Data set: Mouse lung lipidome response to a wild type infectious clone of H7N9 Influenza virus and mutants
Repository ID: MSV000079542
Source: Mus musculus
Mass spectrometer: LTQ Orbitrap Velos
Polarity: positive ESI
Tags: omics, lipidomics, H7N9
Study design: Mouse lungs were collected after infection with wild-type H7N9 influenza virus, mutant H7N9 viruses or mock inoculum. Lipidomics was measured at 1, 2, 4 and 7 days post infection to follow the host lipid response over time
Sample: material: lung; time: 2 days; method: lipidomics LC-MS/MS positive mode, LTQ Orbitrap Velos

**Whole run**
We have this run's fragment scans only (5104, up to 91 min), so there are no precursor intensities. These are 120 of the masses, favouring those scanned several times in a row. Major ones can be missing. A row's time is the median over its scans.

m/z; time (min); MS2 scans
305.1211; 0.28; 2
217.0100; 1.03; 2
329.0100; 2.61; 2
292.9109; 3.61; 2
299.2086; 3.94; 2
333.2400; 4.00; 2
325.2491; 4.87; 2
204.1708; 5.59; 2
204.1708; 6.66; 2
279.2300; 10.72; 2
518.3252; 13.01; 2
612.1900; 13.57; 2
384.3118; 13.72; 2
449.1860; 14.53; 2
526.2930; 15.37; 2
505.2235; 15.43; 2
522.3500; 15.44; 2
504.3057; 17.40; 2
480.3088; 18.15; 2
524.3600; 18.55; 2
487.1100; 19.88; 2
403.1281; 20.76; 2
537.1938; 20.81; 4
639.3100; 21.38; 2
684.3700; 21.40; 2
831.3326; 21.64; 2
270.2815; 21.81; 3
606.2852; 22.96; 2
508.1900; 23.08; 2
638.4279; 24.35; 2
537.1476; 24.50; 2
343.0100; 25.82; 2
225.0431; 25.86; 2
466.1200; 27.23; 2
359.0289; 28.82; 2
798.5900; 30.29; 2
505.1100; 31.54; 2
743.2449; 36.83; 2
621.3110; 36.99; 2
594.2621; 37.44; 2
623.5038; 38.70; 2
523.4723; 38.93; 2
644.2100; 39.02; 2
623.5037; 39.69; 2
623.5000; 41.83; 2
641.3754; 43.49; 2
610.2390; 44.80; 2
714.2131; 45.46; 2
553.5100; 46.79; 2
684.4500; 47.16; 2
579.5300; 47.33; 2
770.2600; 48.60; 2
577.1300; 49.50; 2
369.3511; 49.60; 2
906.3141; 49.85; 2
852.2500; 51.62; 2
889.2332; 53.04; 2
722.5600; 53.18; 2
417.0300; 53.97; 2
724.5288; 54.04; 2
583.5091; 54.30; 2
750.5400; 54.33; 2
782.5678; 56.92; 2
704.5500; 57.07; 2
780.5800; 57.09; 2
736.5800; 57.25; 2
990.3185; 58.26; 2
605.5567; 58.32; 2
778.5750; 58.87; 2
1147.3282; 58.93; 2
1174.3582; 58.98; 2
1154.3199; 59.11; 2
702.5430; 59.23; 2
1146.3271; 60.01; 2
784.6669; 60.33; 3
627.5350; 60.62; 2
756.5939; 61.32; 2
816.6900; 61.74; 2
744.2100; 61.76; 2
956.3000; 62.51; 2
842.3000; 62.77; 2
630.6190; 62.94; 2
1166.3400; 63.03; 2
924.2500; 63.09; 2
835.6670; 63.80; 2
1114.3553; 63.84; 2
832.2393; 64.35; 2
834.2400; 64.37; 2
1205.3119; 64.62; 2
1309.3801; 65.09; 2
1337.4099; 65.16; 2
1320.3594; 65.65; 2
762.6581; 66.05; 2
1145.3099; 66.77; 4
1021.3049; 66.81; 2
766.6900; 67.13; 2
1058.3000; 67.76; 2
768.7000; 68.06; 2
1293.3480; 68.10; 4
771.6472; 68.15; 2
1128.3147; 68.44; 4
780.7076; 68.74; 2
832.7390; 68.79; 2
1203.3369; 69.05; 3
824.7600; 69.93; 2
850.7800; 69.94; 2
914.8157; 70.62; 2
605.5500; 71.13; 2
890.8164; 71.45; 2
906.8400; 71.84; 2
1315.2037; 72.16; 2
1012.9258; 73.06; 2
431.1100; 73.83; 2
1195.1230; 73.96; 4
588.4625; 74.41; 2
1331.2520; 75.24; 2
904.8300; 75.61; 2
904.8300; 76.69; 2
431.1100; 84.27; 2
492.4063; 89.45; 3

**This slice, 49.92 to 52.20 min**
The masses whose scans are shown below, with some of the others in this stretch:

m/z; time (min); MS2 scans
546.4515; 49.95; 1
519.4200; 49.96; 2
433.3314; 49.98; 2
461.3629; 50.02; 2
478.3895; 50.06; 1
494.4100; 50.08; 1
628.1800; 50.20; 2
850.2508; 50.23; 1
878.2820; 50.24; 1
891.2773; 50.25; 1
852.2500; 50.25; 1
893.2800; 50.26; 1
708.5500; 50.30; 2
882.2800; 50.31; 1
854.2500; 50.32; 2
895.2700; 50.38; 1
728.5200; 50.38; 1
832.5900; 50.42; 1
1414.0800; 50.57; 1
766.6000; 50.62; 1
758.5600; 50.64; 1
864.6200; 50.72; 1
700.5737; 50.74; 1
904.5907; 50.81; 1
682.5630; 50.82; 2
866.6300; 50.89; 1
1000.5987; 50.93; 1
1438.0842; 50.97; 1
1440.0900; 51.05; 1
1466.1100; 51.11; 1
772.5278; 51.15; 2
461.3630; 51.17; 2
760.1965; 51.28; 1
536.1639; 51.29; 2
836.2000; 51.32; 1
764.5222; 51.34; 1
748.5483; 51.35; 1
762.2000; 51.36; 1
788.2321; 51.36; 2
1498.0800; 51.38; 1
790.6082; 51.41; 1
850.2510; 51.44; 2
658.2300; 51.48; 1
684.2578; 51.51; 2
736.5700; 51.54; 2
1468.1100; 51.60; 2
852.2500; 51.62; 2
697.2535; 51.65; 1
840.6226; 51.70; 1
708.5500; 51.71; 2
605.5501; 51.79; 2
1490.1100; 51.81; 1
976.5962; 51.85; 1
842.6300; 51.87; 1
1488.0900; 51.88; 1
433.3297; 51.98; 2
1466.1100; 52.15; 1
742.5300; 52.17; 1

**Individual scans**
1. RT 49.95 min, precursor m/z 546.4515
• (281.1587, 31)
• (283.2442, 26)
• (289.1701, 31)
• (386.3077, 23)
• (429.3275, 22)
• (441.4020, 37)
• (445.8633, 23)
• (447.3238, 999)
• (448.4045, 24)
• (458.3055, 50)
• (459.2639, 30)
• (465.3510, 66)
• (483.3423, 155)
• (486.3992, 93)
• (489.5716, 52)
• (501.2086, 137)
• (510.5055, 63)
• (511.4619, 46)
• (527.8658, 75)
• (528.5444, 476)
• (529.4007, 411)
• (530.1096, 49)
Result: Ion formula C34H60NO4+; adduct and structure open. A better scan would help confirm this. Some main peaks are unassigned, so the spectrum may be mixed.

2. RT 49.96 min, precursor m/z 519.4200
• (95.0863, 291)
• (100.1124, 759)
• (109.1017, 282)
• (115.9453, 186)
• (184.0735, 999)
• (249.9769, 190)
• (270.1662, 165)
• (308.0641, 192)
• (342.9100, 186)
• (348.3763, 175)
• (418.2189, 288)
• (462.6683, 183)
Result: Fragments with one fitting formula: 109.1017 C8H13+, 100.1124 C6H14N+, 95.0863 C7H11+. Formula: undetermined. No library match.

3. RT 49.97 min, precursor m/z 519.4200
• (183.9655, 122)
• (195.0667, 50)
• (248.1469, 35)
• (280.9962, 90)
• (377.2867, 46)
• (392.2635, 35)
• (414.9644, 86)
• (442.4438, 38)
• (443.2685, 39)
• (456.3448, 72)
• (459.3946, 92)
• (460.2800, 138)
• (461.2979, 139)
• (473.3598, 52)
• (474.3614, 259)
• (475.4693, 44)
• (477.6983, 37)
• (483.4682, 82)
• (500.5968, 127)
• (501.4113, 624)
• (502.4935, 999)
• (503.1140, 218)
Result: Losses from the precursor: H2O to 501.4113, C2H7N to 474.3614. Formula: undetermined. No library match.

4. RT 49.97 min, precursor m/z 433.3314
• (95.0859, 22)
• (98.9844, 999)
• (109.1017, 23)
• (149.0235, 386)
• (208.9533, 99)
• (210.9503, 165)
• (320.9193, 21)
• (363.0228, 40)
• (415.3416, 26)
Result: Best ion formula, uncertain: C27H45O4+. Some main peaks are unassigned, so the spectrum may be mixed.

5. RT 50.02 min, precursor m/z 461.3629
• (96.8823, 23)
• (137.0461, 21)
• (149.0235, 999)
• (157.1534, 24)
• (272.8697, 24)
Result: Best ion formula, uncertain: C29H49O4+. (p = 0.74).
Fragment ions:
- 149.0235 C8H5O3+

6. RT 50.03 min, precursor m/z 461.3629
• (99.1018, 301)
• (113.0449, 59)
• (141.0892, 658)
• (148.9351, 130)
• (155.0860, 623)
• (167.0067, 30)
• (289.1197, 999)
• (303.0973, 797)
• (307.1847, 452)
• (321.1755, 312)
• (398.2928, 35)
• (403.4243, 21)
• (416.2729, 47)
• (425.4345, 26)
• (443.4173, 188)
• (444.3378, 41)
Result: Best ion formula, uncertain: C29H49O4+. A better scan would help confirm this. Some main peaks are unassigned, so the spectrum may be mixed.

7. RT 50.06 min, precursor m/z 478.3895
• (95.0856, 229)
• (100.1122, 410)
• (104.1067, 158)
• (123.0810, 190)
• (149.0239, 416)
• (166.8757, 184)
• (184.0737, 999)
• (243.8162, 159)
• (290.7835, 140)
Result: Fragments with one fitting formula: 123.0810 C8H11O+, 104.1067 C5H14NO+, 100.1122 C6H14N+, 95.0856 C7H11+. Formula: undetermined. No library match.

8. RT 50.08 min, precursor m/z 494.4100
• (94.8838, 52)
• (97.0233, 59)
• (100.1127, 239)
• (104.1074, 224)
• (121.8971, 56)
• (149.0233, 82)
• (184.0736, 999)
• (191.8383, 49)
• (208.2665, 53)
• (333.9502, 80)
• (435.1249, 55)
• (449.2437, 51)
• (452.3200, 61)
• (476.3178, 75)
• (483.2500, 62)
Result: Fragments with one fitting formula: 104.1074 C5H14NO+, 100.1127 C6H14N+. Formula: undetermined. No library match.

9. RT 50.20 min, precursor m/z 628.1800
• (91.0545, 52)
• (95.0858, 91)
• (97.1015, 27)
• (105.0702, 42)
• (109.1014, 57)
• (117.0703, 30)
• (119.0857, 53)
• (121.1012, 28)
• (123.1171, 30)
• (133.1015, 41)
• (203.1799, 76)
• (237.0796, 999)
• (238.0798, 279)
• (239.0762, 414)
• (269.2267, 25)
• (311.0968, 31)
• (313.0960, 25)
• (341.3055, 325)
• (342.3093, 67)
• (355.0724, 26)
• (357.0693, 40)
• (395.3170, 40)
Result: Fragments with one fitting formula: 119.0857 C9H11+, 109.1014 C8H13+, 95.0858 C7H11+, 91.0545 C7H7+. Formula: undetermined. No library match.

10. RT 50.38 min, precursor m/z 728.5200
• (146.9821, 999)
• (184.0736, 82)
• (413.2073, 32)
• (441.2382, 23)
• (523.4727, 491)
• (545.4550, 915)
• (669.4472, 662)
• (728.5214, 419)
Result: Ion C38H76NNaO8P+, likely [M+Na]+ of C38H76NO8P; structure open. (p = 0.90). Class: Glycerophospholipids.
Fragment ions:
- 728.5214 C38H76NNaO8P+ precursor
- 669.4472 C35H67NaO8P+ (C3H9N lost)
- 146.9821 C2H5NaO4P+

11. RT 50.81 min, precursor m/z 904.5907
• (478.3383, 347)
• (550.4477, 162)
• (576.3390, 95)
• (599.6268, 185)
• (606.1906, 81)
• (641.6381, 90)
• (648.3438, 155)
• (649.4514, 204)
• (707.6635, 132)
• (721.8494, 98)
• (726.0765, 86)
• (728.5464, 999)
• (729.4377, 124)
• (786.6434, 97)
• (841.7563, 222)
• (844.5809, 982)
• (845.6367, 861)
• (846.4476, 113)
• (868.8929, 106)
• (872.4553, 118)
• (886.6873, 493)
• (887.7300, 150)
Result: Best ion formula, uncertain: C47H87NO13P+.

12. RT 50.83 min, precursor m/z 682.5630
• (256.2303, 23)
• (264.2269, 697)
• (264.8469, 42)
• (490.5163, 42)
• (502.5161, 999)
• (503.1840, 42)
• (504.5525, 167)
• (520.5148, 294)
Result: Reads as inorganic or metal-containing ion. (p = 0.80)

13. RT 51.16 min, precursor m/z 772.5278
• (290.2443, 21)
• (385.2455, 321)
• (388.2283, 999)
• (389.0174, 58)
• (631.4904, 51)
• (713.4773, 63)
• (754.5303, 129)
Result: Ion formula C45H75NO7P+; adduct and structure open. A better scan would help confirm this. (p = 0.95).
Fragment ions:
- 388.2283 C26H30NO2+

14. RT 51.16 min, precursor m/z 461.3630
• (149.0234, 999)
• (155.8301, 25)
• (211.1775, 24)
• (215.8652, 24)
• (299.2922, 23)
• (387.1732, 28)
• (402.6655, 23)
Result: Best ion formula, uncertain: C29H49O4+. (p = 0.72).
Fragment ions:
- 149.0234 C8H5O3+
Possible structures for C29H48O4 [M+H]+ (probability):
- 1-O-decyl 2-O-undecyl benzene-1,2-dicarboxylate, CCCCCCCCCCCOC(=O)c1ccccc1C(=O)OCCCCCCCCCC, p=20%
- 1-O-decyl 2-O-(9-methyldecyl) benzene-1,2-dicarboxylate, CCCCCCCCCCOC(=O)c1ccccc1C(=O)OCCCCCCCCC(C)C, p=7%
- CCCCCCCCCCCCCCOC(=O)c1ccccc1C(=O)OC(C)CCC(C)C, p=4%
- 2-O-(8-methylnonyl) 1-O-undecyl benzene-1,2-dicarboxylate, CCCCCCCCCCCOC(=O)c1ccccc1C(=O)OCCCCCCCC(C)C, p=4%
- 1-O-butyl 2-O-heptadecyl benzene-1,2-dicarboxylate, CCCCCCCCCCCCCCCCCOC(=O)c1ccccc1C(=O)OCCCC, p=3%
- not listed, p=62%

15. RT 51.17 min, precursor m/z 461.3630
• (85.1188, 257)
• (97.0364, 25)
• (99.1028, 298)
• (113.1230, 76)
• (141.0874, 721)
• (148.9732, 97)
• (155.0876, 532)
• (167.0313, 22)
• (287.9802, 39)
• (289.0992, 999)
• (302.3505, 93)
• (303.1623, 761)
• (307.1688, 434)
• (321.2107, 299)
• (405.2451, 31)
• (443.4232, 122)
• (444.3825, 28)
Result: Best ion formula, uncertain: C29H49O4+. A better scan would help confirm this. Some main peaks are unassigned, so the spectrum may be mixed.

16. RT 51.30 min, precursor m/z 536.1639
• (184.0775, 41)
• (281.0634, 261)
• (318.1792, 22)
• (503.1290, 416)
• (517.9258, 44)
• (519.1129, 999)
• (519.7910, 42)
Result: Reads as siloxane background ion. A better scan would help confirm this. (p = 0.93)

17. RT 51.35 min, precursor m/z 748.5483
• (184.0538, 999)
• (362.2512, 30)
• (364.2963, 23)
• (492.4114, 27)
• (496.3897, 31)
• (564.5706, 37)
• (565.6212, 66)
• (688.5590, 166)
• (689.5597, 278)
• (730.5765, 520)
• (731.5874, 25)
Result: Best ion formula, uncertain: C40H79NO9P+. A better scan would help confirm this.

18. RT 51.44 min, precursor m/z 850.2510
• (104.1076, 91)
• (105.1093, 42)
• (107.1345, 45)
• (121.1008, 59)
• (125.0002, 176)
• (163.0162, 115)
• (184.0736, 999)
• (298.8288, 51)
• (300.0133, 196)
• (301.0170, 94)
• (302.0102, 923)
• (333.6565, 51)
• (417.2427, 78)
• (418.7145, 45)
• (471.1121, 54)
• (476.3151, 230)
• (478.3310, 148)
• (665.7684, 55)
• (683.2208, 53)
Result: Fragments with one fitting formula: 121.1008 C9H13+, 104.1076 C5H14NO+. Formula: undetermined. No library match.

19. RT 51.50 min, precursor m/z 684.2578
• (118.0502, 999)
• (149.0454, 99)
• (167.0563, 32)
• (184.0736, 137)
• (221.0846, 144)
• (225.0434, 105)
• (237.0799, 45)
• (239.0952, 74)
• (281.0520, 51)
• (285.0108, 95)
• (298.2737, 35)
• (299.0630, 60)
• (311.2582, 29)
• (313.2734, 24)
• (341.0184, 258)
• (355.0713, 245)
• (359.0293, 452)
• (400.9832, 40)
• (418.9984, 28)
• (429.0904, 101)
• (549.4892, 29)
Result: Reads as siloxane background ion. (p = 0.95)

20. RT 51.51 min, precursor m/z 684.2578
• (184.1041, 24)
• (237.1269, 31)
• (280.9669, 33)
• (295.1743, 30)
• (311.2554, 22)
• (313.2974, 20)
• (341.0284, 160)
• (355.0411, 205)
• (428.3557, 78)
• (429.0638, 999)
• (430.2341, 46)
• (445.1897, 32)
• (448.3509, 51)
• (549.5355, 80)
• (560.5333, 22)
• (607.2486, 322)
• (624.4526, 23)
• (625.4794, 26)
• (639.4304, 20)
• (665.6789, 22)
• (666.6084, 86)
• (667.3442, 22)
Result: Reads as siloxane background ion. A better scan would help confirm this. (p = 0.93)

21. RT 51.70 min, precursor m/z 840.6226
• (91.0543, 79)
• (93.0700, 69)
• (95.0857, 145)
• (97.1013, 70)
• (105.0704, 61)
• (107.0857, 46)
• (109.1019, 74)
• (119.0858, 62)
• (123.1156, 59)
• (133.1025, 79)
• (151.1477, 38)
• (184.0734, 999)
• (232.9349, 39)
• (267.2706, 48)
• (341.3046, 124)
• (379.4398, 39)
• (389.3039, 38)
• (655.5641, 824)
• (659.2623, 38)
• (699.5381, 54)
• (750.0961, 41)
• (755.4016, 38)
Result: Fragments with one fitting formula: 119.0858 C9H11+, 109.1019 C8H13+, 105.0704 C8H9+, 97.1013 C7H13+, 95.0857 C7H11+, 93.0700 C7H9+, 91.0543 C7H7+. Formula: undetermined. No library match.

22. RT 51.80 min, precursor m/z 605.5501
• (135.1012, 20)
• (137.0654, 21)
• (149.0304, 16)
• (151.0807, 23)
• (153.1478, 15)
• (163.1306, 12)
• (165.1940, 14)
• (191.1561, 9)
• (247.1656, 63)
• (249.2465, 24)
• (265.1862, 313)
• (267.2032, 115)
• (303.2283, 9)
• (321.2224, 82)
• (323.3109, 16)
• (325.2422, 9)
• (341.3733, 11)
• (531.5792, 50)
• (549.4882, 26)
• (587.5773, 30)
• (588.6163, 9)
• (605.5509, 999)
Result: Ion formula C39H73O4+; adduct and structure open. A better scan would help confirm this.

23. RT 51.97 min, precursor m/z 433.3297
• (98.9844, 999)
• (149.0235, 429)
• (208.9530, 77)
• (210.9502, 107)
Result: Best ion formula, uncertain: C27H45O4+. Some main peaks are unassigned, so the spectrum may be mixed.

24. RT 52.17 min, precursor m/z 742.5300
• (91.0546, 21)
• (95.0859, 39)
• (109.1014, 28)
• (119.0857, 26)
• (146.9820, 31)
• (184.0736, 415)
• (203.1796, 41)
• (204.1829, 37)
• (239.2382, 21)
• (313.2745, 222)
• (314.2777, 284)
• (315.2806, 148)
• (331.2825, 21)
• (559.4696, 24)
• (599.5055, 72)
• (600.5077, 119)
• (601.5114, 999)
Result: Best ion formula, uncertain: C41H75NO8P+. The selected precursor is its M+2 isotope peak. (p = 0.84)

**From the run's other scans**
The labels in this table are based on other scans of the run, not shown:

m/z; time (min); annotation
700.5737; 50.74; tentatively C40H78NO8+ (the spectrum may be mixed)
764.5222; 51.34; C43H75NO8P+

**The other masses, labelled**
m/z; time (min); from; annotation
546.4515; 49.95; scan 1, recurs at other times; probably C34H60NO4+ (the spectrum may be mixed) (perhaps background, or a peak's tail)
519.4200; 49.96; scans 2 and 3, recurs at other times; unknown (perhaps background, or a peak's tail)
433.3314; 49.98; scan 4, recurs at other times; tentatively C27H45O4+ (the spectrum may be mixed) (perhaps background, or a peak's tail)
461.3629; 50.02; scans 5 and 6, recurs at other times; tentatively C29H49O4+ (perhaps background, or a peak's tail)
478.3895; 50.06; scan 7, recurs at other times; unknown (perhaps background, or a peak's tail)
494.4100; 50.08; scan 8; unknown
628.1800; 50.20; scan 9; unknown
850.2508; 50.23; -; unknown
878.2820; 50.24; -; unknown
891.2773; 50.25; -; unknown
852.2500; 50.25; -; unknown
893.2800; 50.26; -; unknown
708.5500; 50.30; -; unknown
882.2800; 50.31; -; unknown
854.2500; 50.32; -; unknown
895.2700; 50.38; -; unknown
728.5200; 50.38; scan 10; probably C38H76NO8P [M+Na]+
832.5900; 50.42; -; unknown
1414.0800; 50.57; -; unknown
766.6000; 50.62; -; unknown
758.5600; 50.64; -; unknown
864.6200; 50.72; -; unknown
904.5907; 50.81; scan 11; tentatively C47H87NO13P+
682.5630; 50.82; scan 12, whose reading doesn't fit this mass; unknown
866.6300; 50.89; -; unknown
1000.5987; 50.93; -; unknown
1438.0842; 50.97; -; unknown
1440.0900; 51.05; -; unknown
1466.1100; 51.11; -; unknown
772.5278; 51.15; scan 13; probably C45H75NO7P+
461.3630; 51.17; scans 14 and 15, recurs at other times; tentatively C29H49O4+ (perhaps background, or a peak's tail)
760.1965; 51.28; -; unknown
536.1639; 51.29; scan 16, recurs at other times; probably a siloxane background ion (perhaps background, or a peak's tail)
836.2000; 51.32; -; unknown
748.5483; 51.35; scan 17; tentatively C40H79NO9P+
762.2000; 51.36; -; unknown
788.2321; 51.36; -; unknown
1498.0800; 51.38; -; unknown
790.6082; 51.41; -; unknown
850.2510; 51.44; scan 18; unknown
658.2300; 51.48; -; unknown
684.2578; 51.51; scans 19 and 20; probably a siloxane background ion
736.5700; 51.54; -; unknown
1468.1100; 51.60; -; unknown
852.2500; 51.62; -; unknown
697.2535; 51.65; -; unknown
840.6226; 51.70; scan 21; unknown
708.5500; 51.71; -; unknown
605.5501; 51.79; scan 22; probably C39H73O4+
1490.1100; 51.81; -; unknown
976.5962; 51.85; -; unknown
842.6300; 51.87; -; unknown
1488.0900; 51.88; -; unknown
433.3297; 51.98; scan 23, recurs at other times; tentatively C27H45O4+ (the spectrum may be mixed) (perhaps background, or a peak's tail)
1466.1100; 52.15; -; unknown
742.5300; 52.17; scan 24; perhaps an isotope peak of C41H75NO8P+